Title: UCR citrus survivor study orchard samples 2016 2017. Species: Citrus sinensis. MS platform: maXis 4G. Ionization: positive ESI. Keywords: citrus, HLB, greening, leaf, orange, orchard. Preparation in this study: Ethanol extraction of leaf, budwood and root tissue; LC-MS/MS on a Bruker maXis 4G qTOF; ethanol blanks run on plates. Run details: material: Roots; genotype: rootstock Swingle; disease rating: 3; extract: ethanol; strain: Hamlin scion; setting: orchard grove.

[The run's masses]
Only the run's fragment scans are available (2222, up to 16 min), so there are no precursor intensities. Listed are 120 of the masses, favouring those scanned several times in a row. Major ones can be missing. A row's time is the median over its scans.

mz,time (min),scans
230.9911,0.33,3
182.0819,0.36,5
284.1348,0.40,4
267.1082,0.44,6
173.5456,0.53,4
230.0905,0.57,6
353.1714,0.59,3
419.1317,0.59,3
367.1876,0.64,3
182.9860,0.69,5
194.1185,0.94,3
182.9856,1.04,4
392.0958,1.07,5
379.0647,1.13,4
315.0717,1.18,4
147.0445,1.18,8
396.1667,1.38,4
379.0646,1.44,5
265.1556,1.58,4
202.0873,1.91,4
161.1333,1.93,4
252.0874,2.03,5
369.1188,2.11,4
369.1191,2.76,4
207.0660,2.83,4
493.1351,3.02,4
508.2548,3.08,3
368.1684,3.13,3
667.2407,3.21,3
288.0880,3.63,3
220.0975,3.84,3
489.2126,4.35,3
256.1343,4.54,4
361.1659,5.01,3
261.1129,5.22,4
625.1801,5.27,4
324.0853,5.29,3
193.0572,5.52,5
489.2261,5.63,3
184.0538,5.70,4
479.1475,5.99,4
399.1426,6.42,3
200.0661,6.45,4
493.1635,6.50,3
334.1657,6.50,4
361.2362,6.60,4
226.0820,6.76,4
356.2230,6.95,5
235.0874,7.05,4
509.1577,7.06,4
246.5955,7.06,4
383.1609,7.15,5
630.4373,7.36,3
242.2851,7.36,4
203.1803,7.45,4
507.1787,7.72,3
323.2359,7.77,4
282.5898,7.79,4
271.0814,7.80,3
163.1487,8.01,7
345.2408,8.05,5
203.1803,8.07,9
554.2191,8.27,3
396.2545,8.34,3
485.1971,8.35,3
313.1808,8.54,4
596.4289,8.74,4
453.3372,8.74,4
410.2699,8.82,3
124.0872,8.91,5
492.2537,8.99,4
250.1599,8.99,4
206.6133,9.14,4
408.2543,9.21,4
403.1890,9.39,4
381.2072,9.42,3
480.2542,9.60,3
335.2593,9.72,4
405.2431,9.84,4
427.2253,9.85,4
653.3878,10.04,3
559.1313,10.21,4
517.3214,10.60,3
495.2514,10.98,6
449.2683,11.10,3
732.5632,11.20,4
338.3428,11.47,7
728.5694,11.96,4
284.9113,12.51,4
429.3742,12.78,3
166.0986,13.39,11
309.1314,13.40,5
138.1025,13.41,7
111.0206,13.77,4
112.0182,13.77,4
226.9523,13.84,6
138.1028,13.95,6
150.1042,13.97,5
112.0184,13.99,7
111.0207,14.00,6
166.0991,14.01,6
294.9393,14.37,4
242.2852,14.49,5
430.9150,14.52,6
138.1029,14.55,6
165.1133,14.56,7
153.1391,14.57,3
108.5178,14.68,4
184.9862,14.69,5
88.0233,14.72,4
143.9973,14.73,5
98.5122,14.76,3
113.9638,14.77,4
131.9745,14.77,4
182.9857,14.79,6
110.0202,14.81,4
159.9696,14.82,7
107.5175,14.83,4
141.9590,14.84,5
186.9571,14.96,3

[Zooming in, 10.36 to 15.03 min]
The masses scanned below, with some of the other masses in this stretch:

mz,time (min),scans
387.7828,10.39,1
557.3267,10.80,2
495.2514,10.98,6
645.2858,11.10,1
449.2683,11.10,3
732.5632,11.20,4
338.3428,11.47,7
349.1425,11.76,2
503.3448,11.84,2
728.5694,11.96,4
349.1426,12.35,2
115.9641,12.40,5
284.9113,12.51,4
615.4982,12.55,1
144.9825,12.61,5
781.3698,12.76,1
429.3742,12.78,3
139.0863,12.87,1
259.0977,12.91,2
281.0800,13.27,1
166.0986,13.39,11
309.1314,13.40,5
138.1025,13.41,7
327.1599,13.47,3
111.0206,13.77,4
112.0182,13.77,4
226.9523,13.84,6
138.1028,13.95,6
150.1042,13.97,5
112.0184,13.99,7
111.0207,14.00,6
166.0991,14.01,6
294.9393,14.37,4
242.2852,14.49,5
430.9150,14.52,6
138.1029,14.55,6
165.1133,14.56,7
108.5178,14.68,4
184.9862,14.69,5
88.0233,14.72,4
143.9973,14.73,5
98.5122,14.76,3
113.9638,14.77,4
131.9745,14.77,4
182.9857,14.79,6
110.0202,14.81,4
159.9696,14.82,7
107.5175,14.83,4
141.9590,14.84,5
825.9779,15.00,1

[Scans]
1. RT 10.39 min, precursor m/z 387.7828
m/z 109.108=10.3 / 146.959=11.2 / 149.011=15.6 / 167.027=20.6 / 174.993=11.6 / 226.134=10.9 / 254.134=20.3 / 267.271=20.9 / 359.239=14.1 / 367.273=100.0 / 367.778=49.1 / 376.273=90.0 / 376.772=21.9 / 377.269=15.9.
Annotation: Neutral losses: HF to 367.778.

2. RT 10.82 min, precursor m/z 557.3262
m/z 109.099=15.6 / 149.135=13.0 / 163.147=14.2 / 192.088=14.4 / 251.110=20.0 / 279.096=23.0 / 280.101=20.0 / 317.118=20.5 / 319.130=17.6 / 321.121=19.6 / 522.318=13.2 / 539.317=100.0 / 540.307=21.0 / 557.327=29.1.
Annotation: Neutral losses: H2O to 539.317.

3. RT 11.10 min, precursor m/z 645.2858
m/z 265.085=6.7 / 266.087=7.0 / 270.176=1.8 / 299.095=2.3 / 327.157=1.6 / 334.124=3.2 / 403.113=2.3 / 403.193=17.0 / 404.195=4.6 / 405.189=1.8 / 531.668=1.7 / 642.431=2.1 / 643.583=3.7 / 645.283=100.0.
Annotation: Likely formula C39H42O7 ([M+Na]+, ion C39H42NaO7+). This ion alone may not settle the call.
Assigned peaks: 403.113 C22H20NaO6+; 403.193 C26H27O4+; 645.283 precursor

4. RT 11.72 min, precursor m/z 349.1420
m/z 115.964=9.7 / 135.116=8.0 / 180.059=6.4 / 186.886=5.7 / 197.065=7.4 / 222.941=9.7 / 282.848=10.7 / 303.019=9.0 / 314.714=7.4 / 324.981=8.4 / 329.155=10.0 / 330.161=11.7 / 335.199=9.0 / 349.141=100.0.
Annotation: Tentative composition C20H22NaO4+. This ion alone may not settle the call.

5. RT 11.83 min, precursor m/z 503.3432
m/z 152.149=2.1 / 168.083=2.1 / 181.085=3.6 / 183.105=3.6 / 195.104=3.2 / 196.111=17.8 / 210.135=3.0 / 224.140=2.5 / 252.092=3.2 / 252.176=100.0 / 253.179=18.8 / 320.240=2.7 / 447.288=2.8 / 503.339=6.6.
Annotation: Tentative composition C36H43N2+.
Assigned peaks: 196.111 C14H14N+; 252.176 C18H22N+; 503.339 precursor

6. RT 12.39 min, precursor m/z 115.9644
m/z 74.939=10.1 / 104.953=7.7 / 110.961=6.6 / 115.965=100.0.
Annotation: Reads as inorganic or metal-containing ion. This scan alone may not settle the call.

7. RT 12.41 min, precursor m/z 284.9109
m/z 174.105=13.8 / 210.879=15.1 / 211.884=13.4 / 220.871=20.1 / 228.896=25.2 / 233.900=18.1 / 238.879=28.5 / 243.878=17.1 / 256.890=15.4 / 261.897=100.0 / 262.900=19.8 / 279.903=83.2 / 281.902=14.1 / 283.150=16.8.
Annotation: Reads as inorganic or metal-containing ion. This scan alone may not settle the call.

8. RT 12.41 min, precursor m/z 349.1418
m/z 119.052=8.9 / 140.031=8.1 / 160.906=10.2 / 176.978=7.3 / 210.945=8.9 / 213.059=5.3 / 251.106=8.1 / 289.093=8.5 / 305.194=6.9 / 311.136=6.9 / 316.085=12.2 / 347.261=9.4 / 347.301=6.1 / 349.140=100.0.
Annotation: Tentative composition C20H22NaO4+. This ion alone may not settle the call.

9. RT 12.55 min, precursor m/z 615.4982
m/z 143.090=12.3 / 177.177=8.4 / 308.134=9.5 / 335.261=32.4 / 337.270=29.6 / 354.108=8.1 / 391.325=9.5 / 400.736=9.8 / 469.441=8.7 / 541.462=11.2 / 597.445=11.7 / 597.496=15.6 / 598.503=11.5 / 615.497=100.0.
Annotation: Tentative composition C39H67O5+.

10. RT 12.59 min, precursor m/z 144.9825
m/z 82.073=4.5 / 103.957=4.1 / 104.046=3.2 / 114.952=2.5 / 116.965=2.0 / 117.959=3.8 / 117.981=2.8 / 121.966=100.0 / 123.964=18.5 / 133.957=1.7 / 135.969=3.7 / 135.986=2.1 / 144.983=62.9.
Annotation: Reads as inorganic or metal-containing ion.

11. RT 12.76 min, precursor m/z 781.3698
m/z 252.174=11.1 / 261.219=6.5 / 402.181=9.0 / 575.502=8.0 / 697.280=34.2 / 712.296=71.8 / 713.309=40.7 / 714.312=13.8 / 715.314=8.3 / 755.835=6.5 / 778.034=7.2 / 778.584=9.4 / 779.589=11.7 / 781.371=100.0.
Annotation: Likely formula C48H54O8 ([M+Na]+, ion C48H54NaO8+). This scan alone may not settle the call.
Structure candidates for C48H54O8 [M+Na]+, most likely first: 0.19 Marshdimerin, C=CC(C)(C)Oc1c2c(c(Oc3c4c(c(C(C)(C)C=C)c5oc(=O)c(C(C)(C)C=C)cc35)OC(C)(C)C=C4)c3oc(=O)c(C(C)(C)C=C)cc13)OC(C)(C)C=C2; 0.81 none of these
Assigned peaks: 697.280 C42H42NaO8+; 781.371 precursor

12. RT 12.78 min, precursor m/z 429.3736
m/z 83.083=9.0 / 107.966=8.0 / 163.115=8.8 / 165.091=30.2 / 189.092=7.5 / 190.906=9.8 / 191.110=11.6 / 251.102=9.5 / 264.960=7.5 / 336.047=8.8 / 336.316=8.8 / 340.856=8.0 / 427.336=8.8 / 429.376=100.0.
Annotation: Tentative composition C29H49O2+.

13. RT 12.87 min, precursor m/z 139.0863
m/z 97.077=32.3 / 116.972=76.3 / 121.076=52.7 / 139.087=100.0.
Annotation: Likely formula C7H10N2O ([M+H]+, ion C7H11N2O+).
Assigned peaks: 97.077 C5H9N2+; 121.076 C7H9N2+; 139.087 precursor

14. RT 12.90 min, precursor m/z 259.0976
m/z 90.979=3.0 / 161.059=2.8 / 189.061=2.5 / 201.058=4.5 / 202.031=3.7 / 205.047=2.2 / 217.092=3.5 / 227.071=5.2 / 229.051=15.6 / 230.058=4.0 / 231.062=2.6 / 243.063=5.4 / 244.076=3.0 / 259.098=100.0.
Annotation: Likely formula C15H14O4 ([M+H]+, ion C15H15O4+).

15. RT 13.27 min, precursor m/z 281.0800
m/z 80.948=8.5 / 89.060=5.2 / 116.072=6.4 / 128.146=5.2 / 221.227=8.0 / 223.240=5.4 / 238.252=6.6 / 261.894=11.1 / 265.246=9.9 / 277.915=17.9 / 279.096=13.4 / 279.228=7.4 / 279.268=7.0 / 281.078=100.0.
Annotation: Tentative composition C15H14NaO4+. This ion alone may not settle the call.

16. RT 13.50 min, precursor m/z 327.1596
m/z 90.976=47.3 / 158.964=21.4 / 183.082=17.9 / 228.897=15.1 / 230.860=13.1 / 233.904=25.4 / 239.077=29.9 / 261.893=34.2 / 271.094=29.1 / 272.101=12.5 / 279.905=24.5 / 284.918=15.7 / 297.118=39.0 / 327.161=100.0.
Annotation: Tentative composition C20H23O4+. Some main peaks are unassigned, so the spectrum may be mixed.

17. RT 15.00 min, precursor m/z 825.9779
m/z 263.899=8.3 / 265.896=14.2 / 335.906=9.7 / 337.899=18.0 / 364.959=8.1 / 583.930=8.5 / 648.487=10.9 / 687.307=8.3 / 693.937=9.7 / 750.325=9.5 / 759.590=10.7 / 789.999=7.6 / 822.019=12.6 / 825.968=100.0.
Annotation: Neutral losses: HCl to 789.999, C5H8O4 to 693.937.

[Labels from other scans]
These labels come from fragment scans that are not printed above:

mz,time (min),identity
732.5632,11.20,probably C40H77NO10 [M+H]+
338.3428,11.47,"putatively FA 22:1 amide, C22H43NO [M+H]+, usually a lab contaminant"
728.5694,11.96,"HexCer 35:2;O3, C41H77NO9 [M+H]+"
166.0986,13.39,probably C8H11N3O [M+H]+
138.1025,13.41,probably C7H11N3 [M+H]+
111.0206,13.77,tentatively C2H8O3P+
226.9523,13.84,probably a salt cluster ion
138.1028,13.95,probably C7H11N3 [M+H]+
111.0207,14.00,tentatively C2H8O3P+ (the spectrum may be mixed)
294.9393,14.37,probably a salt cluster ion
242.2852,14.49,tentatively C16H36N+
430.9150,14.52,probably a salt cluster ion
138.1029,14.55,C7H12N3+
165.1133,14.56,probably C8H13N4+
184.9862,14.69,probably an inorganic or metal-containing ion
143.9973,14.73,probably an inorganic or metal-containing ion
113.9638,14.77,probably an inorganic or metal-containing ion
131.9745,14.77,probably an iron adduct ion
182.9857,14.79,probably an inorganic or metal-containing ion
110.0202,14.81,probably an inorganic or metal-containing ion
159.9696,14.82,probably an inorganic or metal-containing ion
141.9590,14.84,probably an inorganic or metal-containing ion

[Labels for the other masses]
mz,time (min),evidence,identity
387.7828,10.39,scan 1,unknown
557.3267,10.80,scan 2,unknown
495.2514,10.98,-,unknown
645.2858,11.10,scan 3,probably C39H42O7 [M+Na]+
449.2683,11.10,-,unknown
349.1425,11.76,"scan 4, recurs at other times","tentatively C20H22NaO4+ (perhaps background, or a peak's tail)"
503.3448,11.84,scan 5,tentatively C36H43N2+
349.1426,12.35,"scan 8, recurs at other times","tentatively C20H22NaO4+ (perhaps background, or a peak's tail)"
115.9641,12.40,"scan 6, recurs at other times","probably an inorganic or metal-containing ion (perhaps background, or a peak's tail)"
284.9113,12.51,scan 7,probably an inorganic or metal-containing ion
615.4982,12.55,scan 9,tentatively C39H67O5+
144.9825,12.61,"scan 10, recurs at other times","probably an inorganic or metal-containing ion (perhaps background, or a peak's tail)"
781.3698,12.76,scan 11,probably C48H54O8 [M+Na]+
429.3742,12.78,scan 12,tentatively C29H49O2+
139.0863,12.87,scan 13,probably C7H10N2O [M+H]+
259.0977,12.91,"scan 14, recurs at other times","probably C15H14O4 [M+H]+ (perhaps background, or a peak's tail)"
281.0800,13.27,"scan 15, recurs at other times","tentatively C15H14NaO4+ (perhaps background, or a peak's tail)"
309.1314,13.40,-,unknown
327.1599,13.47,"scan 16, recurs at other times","tentatively C20H23O4+ (the spectrum may be mixed) (perhaps background, or a peak's tail)"
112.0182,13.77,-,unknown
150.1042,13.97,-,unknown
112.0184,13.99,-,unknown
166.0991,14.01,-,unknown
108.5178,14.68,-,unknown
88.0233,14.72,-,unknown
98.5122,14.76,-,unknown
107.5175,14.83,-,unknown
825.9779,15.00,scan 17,unknown